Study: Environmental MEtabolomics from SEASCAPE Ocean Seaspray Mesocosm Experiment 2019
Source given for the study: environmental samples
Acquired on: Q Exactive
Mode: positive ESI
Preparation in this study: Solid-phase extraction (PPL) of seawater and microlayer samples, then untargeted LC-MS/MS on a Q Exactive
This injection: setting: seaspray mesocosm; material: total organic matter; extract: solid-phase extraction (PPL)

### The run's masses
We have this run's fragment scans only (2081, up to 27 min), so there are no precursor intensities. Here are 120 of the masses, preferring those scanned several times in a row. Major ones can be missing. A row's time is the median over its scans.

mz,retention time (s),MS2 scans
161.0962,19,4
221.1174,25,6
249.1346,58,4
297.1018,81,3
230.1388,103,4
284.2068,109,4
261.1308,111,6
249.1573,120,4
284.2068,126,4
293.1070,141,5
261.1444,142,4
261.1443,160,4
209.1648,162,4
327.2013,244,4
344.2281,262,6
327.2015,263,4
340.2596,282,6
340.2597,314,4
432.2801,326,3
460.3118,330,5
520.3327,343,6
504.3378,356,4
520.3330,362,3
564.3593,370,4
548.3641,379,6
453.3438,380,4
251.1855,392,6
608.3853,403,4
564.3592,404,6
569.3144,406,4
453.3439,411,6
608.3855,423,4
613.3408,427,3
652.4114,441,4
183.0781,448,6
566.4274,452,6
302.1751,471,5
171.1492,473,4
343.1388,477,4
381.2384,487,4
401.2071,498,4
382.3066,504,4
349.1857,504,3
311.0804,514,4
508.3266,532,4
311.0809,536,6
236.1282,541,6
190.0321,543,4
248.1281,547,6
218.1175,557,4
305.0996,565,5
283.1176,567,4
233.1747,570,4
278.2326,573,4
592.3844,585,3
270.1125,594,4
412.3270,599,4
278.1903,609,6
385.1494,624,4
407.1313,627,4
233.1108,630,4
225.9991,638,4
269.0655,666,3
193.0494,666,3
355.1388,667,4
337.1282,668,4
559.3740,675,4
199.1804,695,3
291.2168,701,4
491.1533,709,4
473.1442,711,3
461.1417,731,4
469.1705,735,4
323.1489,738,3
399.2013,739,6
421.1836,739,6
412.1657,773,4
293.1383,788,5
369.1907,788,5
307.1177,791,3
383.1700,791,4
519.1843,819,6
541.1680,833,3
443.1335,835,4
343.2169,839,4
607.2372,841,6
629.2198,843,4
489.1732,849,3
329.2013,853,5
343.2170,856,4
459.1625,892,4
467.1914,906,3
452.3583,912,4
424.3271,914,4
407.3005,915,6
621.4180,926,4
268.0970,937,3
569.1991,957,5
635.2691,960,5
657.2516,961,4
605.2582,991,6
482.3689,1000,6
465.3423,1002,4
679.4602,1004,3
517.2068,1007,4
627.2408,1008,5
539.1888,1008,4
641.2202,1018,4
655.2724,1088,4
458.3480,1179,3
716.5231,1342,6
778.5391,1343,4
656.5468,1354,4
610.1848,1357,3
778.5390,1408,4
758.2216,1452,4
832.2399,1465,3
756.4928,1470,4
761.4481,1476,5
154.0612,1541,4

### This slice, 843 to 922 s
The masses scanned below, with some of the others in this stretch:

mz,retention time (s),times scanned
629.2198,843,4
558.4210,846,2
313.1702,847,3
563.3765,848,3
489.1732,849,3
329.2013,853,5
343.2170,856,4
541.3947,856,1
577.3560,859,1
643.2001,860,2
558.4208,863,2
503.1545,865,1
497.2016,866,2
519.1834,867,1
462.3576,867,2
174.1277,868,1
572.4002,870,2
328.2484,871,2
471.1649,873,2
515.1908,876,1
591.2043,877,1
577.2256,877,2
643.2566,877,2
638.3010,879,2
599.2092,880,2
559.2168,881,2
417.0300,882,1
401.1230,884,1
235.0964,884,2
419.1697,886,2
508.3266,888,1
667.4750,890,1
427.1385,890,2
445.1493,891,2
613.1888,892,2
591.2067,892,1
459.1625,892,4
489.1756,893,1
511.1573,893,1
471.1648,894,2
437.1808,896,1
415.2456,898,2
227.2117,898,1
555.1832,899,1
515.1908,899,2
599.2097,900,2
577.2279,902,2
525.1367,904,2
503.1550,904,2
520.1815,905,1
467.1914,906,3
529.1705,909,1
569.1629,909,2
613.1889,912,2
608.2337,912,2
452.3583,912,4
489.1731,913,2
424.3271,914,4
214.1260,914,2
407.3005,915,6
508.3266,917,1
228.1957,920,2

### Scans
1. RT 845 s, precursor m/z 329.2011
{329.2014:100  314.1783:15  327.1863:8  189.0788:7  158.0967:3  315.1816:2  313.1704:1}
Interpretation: Tentative composition C23H25N2+.
Peaks: m/z 158.0967 C11H12N+; m/z 313.1704 C22H21N2+ loss of CH4; m/z 314.1783 C22H22N2+•; m/z 329.2014 C23H25N2+ (precursor)

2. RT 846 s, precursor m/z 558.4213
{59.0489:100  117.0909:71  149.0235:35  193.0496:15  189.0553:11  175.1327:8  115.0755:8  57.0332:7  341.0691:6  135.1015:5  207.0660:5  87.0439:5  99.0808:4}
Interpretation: [M+NH4]+ of C27H56O10, probably PPG (9), CC(O)COC(C)COC(C)COC(C)COC(C)COC(C)COC(C)COC(C)COC(C)CO. Likely class: Organooxygen compounds.
Possible structures for C27H56O10 [M+NH4]+ (probability): PPG (9), CC(O)COC(C)COC(C)COC(C)COC(C)COC(C)COC(C)COC(C)COC(C)CO 0.85; other 0.15
Peaks: m/z 57.0332 C3H5O+; m/z 59.0489 C3H7O+; m/z 87.0439 C4H7O2+; m/z 99.0808 C6H11O+; m/z 115.0755 C6H11O2+; m/z 117.0909 C6H13O2+; m/z 135.1015 C6H15O3+; m/z 149.0235 C8H5O3+; m/z 175.1327 C9H19O3+; m/z 189.0553 C11H9O3+; m/z 193.0496 C10H9O4+; m/z 207.0660 C11H11O4+

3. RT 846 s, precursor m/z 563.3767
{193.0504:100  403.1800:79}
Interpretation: Comes out with scan 2, and together they fit one molecule, C27H56O10, as [M+NH4]+ there and [M+Na]+ here. [M+Na]+ of C27H56O10, probably PPG (9), CC(O)COC(C)COC(C)COC(C)COC(C)COC(C)COC(C)COC(C)COC(C)CO. Another ion of the same compound would help confirm this.
Peaks: m/z 193.0504 C10H9O4+

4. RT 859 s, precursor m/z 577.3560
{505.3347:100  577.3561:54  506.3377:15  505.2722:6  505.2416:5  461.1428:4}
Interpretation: Ion C27H54NaO11+, likely [M+Na]+ of C27H54O11; structure open. A better scan would help confirm this.
Possible structures for C27H54O11 [M+Na]+ (probability): CC(O)COC(C)COC(C)COC(C)COC(C)COC(C)COC(C)COC(C)COCCC(=O)O 0.23; CCCCCCCCOCCOCCOCCOCCOCCOCCOCCOCCOCCC(=O)O 0.22; other 0.55
Peaks: m/z 505.3347 C24H50NaO9+ loss of C3H4O2; m/z 577.3561 C27H54NaO11+ (precursor)

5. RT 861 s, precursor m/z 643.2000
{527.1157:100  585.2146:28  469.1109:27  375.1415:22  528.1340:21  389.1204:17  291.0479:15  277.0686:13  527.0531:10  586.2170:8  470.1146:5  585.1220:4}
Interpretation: Ion C30H36NaO14+, likely [M+Na]+ of C30H36O14; structure open. A better scan would help confirm this.
Peaks: m/z 277.0686 C12H14NaO6+; m/z 291.0479 C12H12NaO7+; m/z 375.1415 C18H24NaO7+; m/z 389.1204 C18H22NaO8+; m/z 469.1109 C22H22NaO10+; m/z 527.1157 C24H24NaO12+; m/z 585.1220 C26H26NaO14+ loss of C4H10

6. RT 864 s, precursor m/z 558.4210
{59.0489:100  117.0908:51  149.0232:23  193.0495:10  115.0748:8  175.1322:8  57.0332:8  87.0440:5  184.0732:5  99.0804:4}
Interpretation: [M+NH4]+ of C27H56O10, probably PPG (9), CC(O)COC(C)COC(C)COC(C)COC(C)COC(C)COC(C)COC(C)COC(C)CO. Likely class: Organooxygen compounds.
Possible structures for C27H56O10 [M+NH4]+ (probability): PPG (9), CC(O)COC(C)COC(C)COC(C)COC(C)COC(C)COC(C)COC(C)COC(C)CO 0.86; other 0.14
Peaks: m/z 57.0332 C3H5O+; m/z 59.0489 C3H7O+; m/z 87.0440 C4H7O2+; m/z 99.0804 C6H11O+; m/z 115.0748 C6H11O2+; m/z 117.0908 C6H13O2+; m/z 149.0232 C8H5O3+; m/z 175.1322 C9H19O3+; m/z 193.0495 C10H9O4+

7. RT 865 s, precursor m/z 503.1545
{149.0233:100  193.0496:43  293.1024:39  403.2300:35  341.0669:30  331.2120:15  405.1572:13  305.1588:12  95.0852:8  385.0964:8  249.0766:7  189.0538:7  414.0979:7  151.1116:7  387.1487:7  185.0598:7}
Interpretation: Ion C25H27O11+, likely [M+H]+ of C25H26O11; structure open.
Peaks: m/z 95.0852 C7H11+; m/z 149.0233 C8H5O3+; m/z 151.1116 C10H15O+; m/z 185.0598 C12H9O2+; m/z 189.0538 C11H9O3+; m/z 193.0496 C10H9O4+; m/z 249.0766 C13H13O5+; m/z 293.1024 C15H17O6+

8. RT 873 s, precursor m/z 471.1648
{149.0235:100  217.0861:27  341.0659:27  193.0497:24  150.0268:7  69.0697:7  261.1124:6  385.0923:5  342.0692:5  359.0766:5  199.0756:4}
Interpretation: Tentative composition C25H27O9+. Another ion of the same compound would help confirm this.
Peaks: m/z 69.0697 C5H9+; m/z 149.0235 C8H5O3+; m/z 193.0497 C10H9O4+; m/z 199.0756 C13H11O2+; m/z 217.0861 C13H13O3+; m/z 261.1124 C15H17O4+; m/z 341.0659 C18H13O7+; m/z 359.0766 C18H15O8+; m/z 385.0923 C20H17O8+ loss of C5H10O

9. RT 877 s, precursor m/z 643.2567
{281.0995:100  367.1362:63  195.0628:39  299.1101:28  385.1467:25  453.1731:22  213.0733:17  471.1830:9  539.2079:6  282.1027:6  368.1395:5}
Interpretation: [M+Na]+ of C28H44O15, probably CC(O)CC(=O)OC(C)CC(=O)OC(C)CC(=O)OC(C)CC(=O)OC(C)CC(=O)OC(C)CC(=O)OC(C)CC(=O)O. Likely class: Carboxylic acids and derivatives.
Possible structures for C28H44O15 [M+Na]+ (probability): CC(O)CC(=O)OC(C)CC(=O)OC(C)CC(=O)OC(C)CC(=O)OC(C)CC(=O)OC(C)CC(=O)OC(C)CC(=O)O 0.80; other 0.20
Peaks: m/z 195.0628 C8H12NaO4+; m/z 213.0733 C8H14NaO5+; m/z 281.0995 C12H18NaO6+; m/z 299.1101 C12H20NaO7+; m/z 367.1362 C16H24NaO8+; m/z 385.1467 C16H26NaO9+; m/z 453.1731 C20H30NaO10+; m/z 471.1830 C20H32NaO11+

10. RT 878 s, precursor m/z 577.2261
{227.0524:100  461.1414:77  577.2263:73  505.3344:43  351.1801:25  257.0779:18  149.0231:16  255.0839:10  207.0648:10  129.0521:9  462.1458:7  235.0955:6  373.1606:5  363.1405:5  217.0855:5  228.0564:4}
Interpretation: Ion C27H38NaO12+, likely [M+Na]+ of C27H38O12; structure open. A better scan would help confirm this.
Peaks: m/z 129.0521 C4H10NaO3+; m/z 149.0231 C8H5O3+; m/z 207.0648 C11H11O4+; m/z 217.0855 C13H13O3+; m/z 227.0524 C8H12NaO6+; m/z 235.0955 C13H15O4+; m/z 255.0839 C10H16NaO6+; m/z 257.0779 C13H14NaO4+; m/z 351.1801 C19H27O6+; m/z 363.1405 C17H24NaO7+; m/z 461.1414 C21H26NaO10+; m/z 577.2263 C27H38NaO12+ (precursor)

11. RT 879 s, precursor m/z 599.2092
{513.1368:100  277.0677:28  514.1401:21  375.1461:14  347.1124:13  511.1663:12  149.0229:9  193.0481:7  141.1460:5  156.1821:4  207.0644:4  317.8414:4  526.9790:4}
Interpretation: Comes out with scan 10, and together they fit one molecule, C27H38O12, as [M+Na]+ there and [M+2Na-H]+ here. Going by this scan only: Tentative composition C29H36NaO12+. A better scan would help confirm this.
Peaks: m/z 149.0229 C8H5O3+; m/z 193.0481 C8H10NaO4+; m/z 207.0644 C11H11O4+; m/z 277.0677 C12H14NaO6+; m/z 347.1124 C18H19O7+; m/z 513.1368 C24H26NaO11+ loss of C5H10O

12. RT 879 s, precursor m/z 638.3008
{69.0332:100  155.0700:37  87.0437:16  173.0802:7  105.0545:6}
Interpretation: Appears at about the same time as scan 9, and together they fit one molecule, C28H44O15, as [M+Na]+ there and [M+NH4]+ here. [M+NH4]+ of C28H44O15, probably CC(O)CC(=O)OC(C)CC(=O)OC(C)CC(=O)OC(C)CC(=O)OC(C)CC(=O)OC(C)CC(=O)OC(C)CC(=O)O. Likely class: Carboxylic acids and derivatives.
Possible structures for C28H44O15 [M+NH4]+ (probability): CC(O)CC(=O)OC(C)CC(=O)OC(C)CC(=O)OC(C)CC(=O)OC(C)CC(=O)OC(C)CC(=O)OC(C)CC(=O)O 0.77; other 0.23
Peaks: m/z 69.0332 C4H5O+; m/z 87.0437 C4H7O2+; m/z 105.0545 C4H9O3+; m/z 155.0700 C8H11O3+; m/z 173.0802 C8H13O4+

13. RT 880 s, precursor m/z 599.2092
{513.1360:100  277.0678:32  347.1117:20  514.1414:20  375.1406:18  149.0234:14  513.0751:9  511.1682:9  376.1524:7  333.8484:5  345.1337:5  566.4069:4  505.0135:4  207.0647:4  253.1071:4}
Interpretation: Comes out with scan 10, and together they fit one molecule, C27H38O12, as [M+Na]+ there and [M+2Na-H]+ here. Without that clue: Ion C29H36NaO12+, likely [M+Na]+ of C29H36O12; structure open.
Peaks: m/z 149.0234 C8H5O3+; m/z 207.0647 C11H11O4+; m/z 253.1071 C13H17O5+; m/z 277.0678 C12H14NaO6+; m/z 345.1337 C19H21O6+; m/z 347.1117 C18H19O7+; m/z 375.1406 C18H24NaO7+; m/z 513.1360 C24H26NaO11+ loss of C5H10O

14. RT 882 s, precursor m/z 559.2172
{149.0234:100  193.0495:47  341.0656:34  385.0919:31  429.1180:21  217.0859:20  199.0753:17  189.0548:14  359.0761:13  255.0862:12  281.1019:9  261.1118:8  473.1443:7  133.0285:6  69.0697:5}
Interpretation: Tentative formulas, best first: C29H35O11+ 0.86. Under C29H35O11+: fragments: 473.1443 C24H25O10+, 429.1180 C22H21O9+, 385.0919 C20H17O8+, 359.0761 C18H15O8+, 341.0656 C18H13O7+, 281.1019 C14H17O6+, 261.1118 C15H17O4+, 255.0862 C12H15O6+, 217.0859 C13H13O3+, 199.0753 C13H11O2+, 193.0495 C10H9O4+, 189.0548 C11H9O3+, 149.0234 C8H5O3+, 133.0285 C8H5O2+, 69.0697 C5H9+. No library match.

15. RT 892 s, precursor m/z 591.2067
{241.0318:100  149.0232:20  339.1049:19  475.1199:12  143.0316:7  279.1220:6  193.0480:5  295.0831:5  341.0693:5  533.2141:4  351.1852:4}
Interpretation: Composition C29H35O13+; not identified further. Another ion of the same compound would help confirm this. Some main peaks are unassigned, so the spectrum may be mixed.

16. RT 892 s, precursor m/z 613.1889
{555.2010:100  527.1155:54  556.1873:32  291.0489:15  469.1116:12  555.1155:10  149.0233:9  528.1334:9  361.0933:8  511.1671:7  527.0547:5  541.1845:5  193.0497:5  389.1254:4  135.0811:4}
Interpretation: Composition C29H34NaO13+; not identified further. A better scan would help confirm this.

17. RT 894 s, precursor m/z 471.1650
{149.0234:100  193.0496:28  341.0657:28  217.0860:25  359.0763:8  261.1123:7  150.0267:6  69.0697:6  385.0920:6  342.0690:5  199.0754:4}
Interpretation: Tentative composition C25H27O9+. May be an in-source fragment.
Peaks: m/z 69.0697 C5H9+; m/z 149.0234 C8H5O3+; m/z 193.0496 C10H9O4+; m/z 199.0754 C13H11O2+; m/z 217.0860 C13H13O3+; m/z 261.1123 C15H17O4+; m/z 341.0657 C18H13O7+; m/z 359.0763 C18H15O8+; m/z 385.0920 C20H17O8+ loss of C5H10O

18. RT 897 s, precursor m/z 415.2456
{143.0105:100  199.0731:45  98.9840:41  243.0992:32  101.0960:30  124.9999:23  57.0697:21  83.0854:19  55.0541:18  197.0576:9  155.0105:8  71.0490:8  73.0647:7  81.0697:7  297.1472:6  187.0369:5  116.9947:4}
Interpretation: Ion C18H40O8P+, likely [M+H]+ of C18H39O8P; structure open. Likely class: Organic phosphoric acids and derivatives.
Peaks: m/z 55.0541 C4H7+; m/z 57.0697 C4H9+; m/z 71.0490 C4H7O+; m/z 73.0647 C4H9O+; m/z 81.0697 C6H9+; m/z 83.0854 C6H11+; m/z 98.9840 H4O4P+; m/z 101.0960 C6H13O+; m/z 124.9999 C2H6O4P+; m/z 143.0105 C2H8O5P+; m/z 155.0105 C3H8O5P+; m/z 187.0369 C4H12O6P+; m/z 197.0576 C6H14O5P+; m/z 199.0731 C6H16O5P+; m/z 243.0992 C8H20O6P+

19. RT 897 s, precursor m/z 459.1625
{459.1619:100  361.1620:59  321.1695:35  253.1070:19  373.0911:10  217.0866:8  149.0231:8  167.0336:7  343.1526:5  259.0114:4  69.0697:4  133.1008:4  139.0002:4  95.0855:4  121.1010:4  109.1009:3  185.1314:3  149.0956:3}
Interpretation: Ion C22H28NaO9+, likely [M+Na]+ of C22H28O9; structure open.
Possible structures for C22H28O9 [M+Na]+ (probability): CC(C)(CO)COC(=O)c1ccc(C(=O)OCC(C)(C)COC(=O)C=CC(=O)O)cc1 (in silico) 0.15; other 0.85
Peaks: m/z 69.0697 C5H9+; m/z 95.0855 C7H11+; m/z 109.1009 C8H13+; m/z 121.1010 C9H13+; m/z 133.1008 C10H13+; m/z 139.0002 C4H4NaO4+; m/z 149.0231 C8H5O3+; m/z 149.0956 C10H13O+; m/z 167.0336 C8H7O4+; m/z 217.0866 C13H13O3+; m/z 253.1070 C13H17O5+; m/z 321.1695 C18H25O5+; m/z 361.1620 C18H26NaO6+ loss of C4H2O3; m/z 459.1619 C22H28NaO9+ (precursor)

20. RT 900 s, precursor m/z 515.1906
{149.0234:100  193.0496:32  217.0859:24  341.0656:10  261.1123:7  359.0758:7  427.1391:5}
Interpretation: Tentative composition C27H31O10+.
Peaks: m/z 149.0234 C8H5O3+; m/z 193.0496 C10H9O4+; m/z 217.0859 C13H13O3+; m/z 261.1123 C15H17O4+; m/z 341.0656 C18H13O7+; m/z 359.0758 C18H15O8+; m/z 427.1391 C23H23O8+ loss of C4H8O2

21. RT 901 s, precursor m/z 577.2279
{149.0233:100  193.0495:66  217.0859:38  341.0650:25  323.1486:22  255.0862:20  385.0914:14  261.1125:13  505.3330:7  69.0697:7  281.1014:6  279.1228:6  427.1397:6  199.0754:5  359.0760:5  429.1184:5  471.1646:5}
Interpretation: Ion C29H37O12+, likely [M+H]+ of C29H36O12; structure open.
Peaks: m/z 69.0697 C5H9+; m/z 149.0233 C8H5O3+; m/z 193.0495 C10H9O4+; m/z 199.0754 C13H11O2+; m/z 217.0859 C13H13O3+; m/z 255.0862 C12H15O6+; m/z 261.1125 C15H17O4+; m/z 279.1228 C15H19O5+; m/z 281.1014 C14H17O6+; m/z 323.1486 C17H23O6+; m/z 341.0650 C18H13O7+; m/z 359.0760 C18H15O8+; m/z 385.0914 C20H17O8+; m/z 427.1397 C23H23O8+; m/z 429.1184 C22H21O9+; m/z 471.1646 C25H27O9+

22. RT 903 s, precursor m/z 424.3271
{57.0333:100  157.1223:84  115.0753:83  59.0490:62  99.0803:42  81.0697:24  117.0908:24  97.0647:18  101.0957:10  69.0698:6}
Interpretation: [M+NH4]+ of C21H42O7; best candidate, uncertain: C=CCOCC(C)OCC(C)OCC(C)OCC(C)OCC(C)OCC(C)O. Likely class: Organooxygen compounds.
Possible structures for C21H42O7 [M+NH4]+ (probability): C=CCOCC(C)OCC(C)OCC(C)OCC(C)OCC(C)OCC(C)O 0.62; C=CCOC(C)COC(C)COC(C)COC(C)COC(C)COC(C)CO (in silico) 0.03; other 0.35
Peaks: m/z 57.0333 C3H5O+; m/z 59.0490 C3H7O+; m/z 69.0698 C5H9+; m/z 81.0697 C6H9+; m/z 97.0647 C6H9O+; m/z 99.0803 C6H11O+; m/z 101.0957 C6H13O+; m/z 115.0753 C6H11O2+; m/z 117.0908 C6H13O2+; m/z 157.1223 C9H17O2+

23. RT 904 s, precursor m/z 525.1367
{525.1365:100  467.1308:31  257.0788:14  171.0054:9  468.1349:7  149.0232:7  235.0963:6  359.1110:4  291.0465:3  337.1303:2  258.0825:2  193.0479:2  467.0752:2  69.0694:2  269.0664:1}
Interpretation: Ion C25H26NaO11+, likely [M+Na]+ of C25H26O11; structure open.
Peaks: m/z 69.0694 C5H9+; m/z 149.0232 C8H5O3+; m/z 193.0479 C8H10NaO4+; m/z 235.0963 C13H15O4+; m/z 257.0788 C13H14NaO4+; m/z 269.0664 C12H13O7+; m/z 291.0465 C12H12NaO7+; m/z 359.1110 C17H20NaO7+; m/z 467.1308 C23H24NaO9+ loss of C2H2O2; m/z 525.1365 C25H26NaO11+ (precursor)

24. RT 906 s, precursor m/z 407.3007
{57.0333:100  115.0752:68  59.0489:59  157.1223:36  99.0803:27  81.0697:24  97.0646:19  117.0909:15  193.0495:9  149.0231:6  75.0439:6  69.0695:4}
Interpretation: Appears at about the same time as scan 22, and the two masses fit one molecule, C21H42O7, as [M+NH4]+ there and [M+H]+ here. [M+H]+ of C21H42O7; best candidate, uncertain: C=CCOCC(C)OCC(C)OCC(C)OCC(C)OCC(C)OCC(C)O. Likely class: Organooxygen compounds.
Possible structures for C21H42O7 [M+H]+ (probability): C=CCOCC(C)OCC(C)OCC(C)OCC(C)OCC(C)OCC(C)O 0.55; other 0.45
Peaks: m/z 57.0333 C3H5O+; m/z 59.0489 C3H7O+; m/z 69.0695 C5H9+; m/z 75.0439 C3H7O2+; m/z 81.0697 C6H9+; m/z 97.0646 C6H9O+; m/z 99.0803 C6H11O+; m/z 115.0752 C6H11O2+; m/z 117.0909 C6H13O2+; m/z 157.1223 C9H17O2+

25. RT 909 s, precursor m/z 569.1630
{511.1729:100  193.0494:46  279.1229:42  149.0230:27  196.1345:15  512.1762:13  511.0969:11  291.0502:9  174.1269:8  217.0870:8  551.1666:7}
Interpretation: Composition C27H30NaO12+; not identified further. Another ion of the same compound would help confirm this.

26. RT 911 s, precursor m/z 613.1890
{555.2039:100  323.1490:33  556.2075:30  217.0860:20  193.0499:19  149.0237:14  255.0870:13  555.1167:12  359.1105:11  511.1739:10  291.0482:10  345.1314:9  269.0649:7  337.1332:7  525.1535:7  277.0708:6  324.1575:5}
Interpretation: Composition C29H34NaO13+; not identified further. A better scan would help confirm this.

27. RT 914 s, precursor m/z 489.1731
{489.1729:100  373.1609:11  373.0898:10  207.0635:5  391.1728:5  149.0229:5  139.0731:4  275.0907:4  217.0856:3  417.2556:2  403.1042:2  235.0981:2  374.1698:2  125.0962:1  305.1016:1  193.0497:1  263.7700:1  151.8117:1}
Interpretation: Ion C23H30NaO10+, likely [M+Na]+ of C23H30O10; structure open.
Peaks: m/z 125.0962 C8H13O+; m/z 139.0731 C6H12NaO2+; m/z 149.0229 C8H5O3+; m/z 193.0497 C10H9O4+; m/z 207.0635 C9H12NaO4+; m/z 217.0856 C13H13O3+; m/z 275.0907 C15H15O5+; m/z 305.1016 C16H17O6+; m/z 373.0898 C17H18NaO8+; m/z 374.1698 C19H27NaO6+•; m/z 391.1728 C19H28NaO7+ loss of C4H2O3; m/z 489.1729 C23H30NaO10+ (precursor)

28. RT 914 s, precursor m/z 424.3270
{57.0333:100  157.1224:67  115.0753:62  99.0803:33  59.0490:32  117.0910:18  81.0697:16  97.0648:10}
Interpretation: [M+NH4]+ of C21H42O7; best candidate, uncertain: C=CCOCC(C)OCC(C)OCC(C)OCC(C)OCC(C)OCC(C)O. Likely class: Organooxygen compounds.
Possible structures for C21H42O7 [M+NH4]+ (probability): C=CCOCC(C)OCC(C)OCC(C)OCC(C)OCC(C)OCC(C)O 0.62; C=CCOC(C)COC(C)COC(C)COC(C)COC(C)COC(C)CO (in silico) 0.03; other 0.35
Peaks: m/z 57.0333 C3H5O+; m/z 59.0490 C3H7O+; m/z 81.0697 C6H9+; m/z 97.0648 C6H9O+; m/z 99.0803 C6H11O+; m/z 115.0753 C6H11O2+; m/z 117.0910 C6H13O2+; m/z 157.1224 C9H17O2+

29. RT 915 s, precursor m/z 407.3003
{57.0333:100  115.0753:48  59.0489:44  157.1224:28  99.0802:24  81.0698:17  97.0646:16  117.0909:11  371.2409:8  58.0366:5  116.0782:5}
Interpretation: This mass peaks at the same time as that of scan 22, and together they fit one molecule, C21H42O7, as [M+NH4]+ there and [M+H]+ here. [M+H]+ of C21H42O7; best candidate, uncertain: C=CCOCC(C)OCC(C)OCC(C)OCC(C)OCC(C)OCC(C)O. Likely class: Organooxygen compounds.
Possible structures for C21H42O7 [M+H]+ (probability): C=CCOCC(C)OCC(C)OCC(C)OCC(C)OCC(C)OCC(C)O 0.55; other 0.45
Peaks: m/z 57.0333 C3H5O+; m/z 59.0489 C3H7O+; m/z 81.0698 C6H9+; m/z 97.0646 C6H9O+; m/z 99.0802 C6H11O+; m/z 115.0753 C6H11O2+; m/z 117.0909 C6H13O2+; m/z 157.1224 C9H17O2+

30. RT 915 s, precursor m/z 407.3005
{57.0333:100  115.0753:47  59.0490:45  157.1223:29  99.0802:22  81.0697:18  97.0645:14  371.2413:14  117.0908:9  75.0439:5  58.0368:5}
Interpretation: This mass peaks at the same time as that of scan 22, and the two masses fit one molecule, C21H42O7, as [M+NH4]+ there and [M+H]+ here. [M+H]+ of C21H42O7; best candidate, uncertain: C=CCOCC(C)OCC(C)OCC(C)OCC(C)OCC(C)OCC(C)O. Likely class: Organooxygen compounds.
Possible structures for C21H42O7 [M+H]+ (probability): C=CCOCC(C)OCC(C)OCC(C)OCC(C)OCC(C)OCC(C)O 0.55; other 0.45
Peaks: m/z 57.0333 C3H5O+; m/z 59.0490 C3H7O+; m/z 75.0439 C3H7O2+; m/z 81.0697 C6H9+; m/z 97.0645 C6H9O+; m/z 99.0802 C6H11O+; m/z 115.0753 C6H11O2+; m/z 117.0908 C6H13O2+; m/z 157.1223 C9H17O2+

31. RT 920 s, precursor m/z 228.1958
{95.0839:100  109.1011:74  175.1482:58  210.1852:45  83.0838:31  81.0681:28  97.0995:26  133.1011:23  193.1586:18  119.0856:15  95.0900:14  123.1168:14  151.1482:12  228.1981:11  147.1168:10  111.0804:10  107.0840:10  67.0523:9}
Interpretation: Composition C13H26NO2+; not identified further. Likely class: Fatty Acyls.
Peaks: m/z 109.1011 C8H13+; m/z 111.0804 C7H11O+; m/z 119.0856 C9H11+; m/z 123.1168 C9H15+; m/z 133.1011 C10H13+; m/z 147.1168 C11H15+; m/z 151.1482 C11H19+ loss of C2H7NO2; m/z 175.1482 C13H19+ loss of 2 H2O + NH3; m/z 193.1586 C13H21O+ loss of H2O + NH3; m/z 210.1852 C13H24NO+ loss of H2O; m/z 228.1981 C13H26NO2+ (precursor)

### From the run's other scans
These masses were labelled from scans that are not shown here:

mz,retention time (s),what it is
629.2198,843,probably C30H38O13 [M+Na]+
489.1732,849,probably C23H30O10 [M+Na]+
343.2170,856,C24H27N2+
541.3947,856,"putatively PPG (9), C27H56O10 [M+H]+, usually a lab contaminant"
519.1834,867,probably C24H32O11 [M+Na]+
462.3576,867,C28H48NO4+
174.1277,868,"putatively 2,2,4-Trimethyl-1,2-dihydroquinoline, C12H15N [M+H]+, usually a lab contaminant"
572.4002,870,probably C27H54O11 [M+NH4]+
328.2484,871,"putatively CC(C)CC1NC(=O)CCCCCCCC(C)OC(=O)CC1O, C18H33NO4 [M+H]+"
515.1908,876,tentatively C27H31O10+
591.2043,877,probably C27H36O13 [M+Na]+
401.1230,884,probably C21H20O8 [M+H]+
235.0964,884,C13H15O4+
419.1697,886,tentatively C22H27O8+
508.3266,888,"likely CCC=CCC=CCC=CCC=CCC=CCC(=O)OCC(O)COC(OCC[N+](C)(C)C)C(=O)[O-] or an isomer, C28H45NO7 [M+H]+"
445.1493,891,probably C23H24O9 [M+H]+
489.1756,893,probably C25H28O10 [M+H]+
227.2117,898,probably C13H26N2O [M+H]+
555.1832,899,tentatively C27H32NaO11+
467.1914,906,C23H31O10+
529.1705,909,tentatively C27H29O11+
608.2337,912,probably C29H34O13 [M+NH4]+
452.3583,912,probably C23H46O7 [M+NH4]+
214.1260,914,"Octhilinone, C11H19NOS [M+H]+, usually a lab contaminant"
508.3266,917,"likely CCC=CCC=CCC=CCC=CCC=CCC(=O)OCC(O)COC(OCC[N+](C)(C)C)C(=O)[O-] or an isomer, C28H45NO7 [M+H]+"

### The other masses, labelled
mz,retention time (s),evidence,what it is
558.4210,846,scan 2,"likely PPG (9), C27H56O10 [M+NH4]+, usually a lab contaminant"
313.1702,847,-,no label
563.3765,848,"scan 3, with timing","probably [M+Na]+ of the molecule that gives 558.4210 (likely PPG (9)), usually a lab contaminant"
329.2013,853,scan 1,tentatively C23H25N2+
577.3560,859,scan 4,probably C27H54O11 [M+Na]+
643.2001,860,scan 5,probably C30H36O14 [M+Na]+
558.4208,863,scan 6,"likely PPG (9), C27H56O10 [M+NH4]+, usually a lab contaminant"
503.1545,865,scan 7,probably C25H26O11 [M+H]+
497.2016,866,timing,probably [M+H]+ of the molecule that gives 519.1834 (C24H32O11)
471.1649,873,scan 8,tentatively C25H27O9+
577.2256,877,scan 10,probably C27H38O12 [M+Na]+
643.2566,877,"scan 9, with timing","probably [M+Na]+ of the molecule that gives 638.3010 (C28H44O15), usually a lab contaminant"
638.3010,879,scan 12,"likely CC(O)CC(=O)OC(C)CC(=O)OC(C)CC(=O)OC(C)CC(=O)OC(C)CC(=O)OC(C)CC(=O)OC(C)CC(=O)O, C28H44O15 [M+NH4]+, usually a lab contaminant"
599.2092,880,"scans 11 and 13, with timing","probably C29H36O12 [M+Na]+, though it may just be [M+2Na-H]+ of the molecule that gives 577.2256 (C27H38O12)"
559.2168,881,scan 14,no label
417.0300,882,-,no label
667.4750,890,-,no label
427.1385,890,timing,probably [M+H-H2O]+ of the molecule that gives 445.1493 (C23H24O9)
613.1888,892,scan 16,probably C29H34NaO13+
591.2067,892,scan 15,probably C29H35O13+ (the spectrum may be mixed)
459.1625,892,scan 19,probably C22H28O9 [M+Na]+
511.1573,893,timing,probably [M+Na]+ of the molecule that gives 489.1756 (C25H28O10)
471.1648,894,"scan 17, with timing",probably [M+H-H2O]+ of the molecule that gives 489.1756 (C25H28O10)
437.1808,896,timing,probably [M+H]+ of the molecule that gives 459.1625 (C22H28O9)
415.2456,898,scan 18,probably C18H39O8P [M+H]+
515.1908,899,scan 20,tentatively C27H31O10+
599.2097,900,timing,probably [M+Na]+ of the molecule that gives 577.2279 (C29H36O12)
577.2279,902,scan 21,probably C29H36O12 [M+H]+
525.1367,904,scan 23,probably C25H26O11 [M+Na]+
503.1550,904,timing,probably [M+H]+ of the molecule that gives 525.1367 (C25H26O11)
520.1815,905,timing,probably [M+NH4]+ of the molecule that gives 525.1367 (C25H26O11)
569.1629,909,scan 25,probably C27H30NaO12+
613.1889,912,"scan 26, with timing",probably [M+Na]+ of the molecule that gives 608.2337 (C29H34O13)
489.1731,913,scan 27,probably C23H30O10 [M+Na]+
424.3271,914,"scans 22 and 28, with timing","probably [M+NH4]+ of the molecule that gives 407.3005 (tentatively C=CCOCC(C)OCC(C)OCC(C)OCC(C)OCC(C)OCC(C)O), usually a lab contaminant"
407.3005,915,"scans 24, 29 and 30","tentatively C=CCOCC(C)OCC(C)OCC(C)OCC(C)OCC(C)OCC(C)O, C21H42O7 [M+H]+, usually a lab contaminant"
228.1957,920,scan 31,C13H26NO2+

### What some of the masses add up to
- At 846 s, 2 masses probably come from one molecule, likely PPG (9) (C27H56O10), usually a lab contaminant: 558.4210 [M+NH4]+ and 563.3765 [M+Na]+.
- At 867 s, 2 masses probably come from one molecule, C24H32O11: 519.1834 [M+Na]+ and 497.2016 [M+H]+.
- At 879 s, 2 masses probably come from one molecule, likely CC(O)CC(=O)OC(C)CC(=O)OC(C)CC(=O)OC(C)CC(=O)OC(C)CC(=O)OC(C)CC(=O)OC(C)CC(=O)O (C28H44O15), usually a lab contaminant: 638.3010 [M+NH4]+ and 643.2566 [M+Na]+.
- At 891 s, 2 masses probably come from one molecule, C23H24O9: 445.1493 [M+H]+ and 427.1385 [M+H-H2O]+.
- At 892 s, 2 masses probably come from one molecule, C22H28O9: 459.1625 [M+Na]+ and 437.1808 [M+H]+.
- At 893 s, 3 masses probably come from one molecule, C25H28O10: 489.1756 [M+H]+, 511.1573 [M+Na]+ and 471.1648 [M+H-H2O]+.
- At 902 s, 2 masses probably come from one molecule, C29H36O12: 577.2279 [M+H]+ and 599.2097 [M+Na]+.
- At 904 s, 3 masses probably come from one molecule, C25H26O11: 525.1367 [M+Na]+, 503.1550 [M+H]+ and 520.1815 [M+NH4]+.
- At 912 s, 2 masses probably come from one molecule, C29H34O13: 608.2337 [M+NH4]+ and 613.1889 [M+Na]+.
- At 915 s, 2 masses probably come from one molecule, tentatively C=CCOCC(C)OCC(C)OCC(C)OCC(C)OCC(C)OCC(C)O (C21H42O7), usually a lab contaminant: 407.3005 [M+H]+ and 424.3271 [M+NH4]+.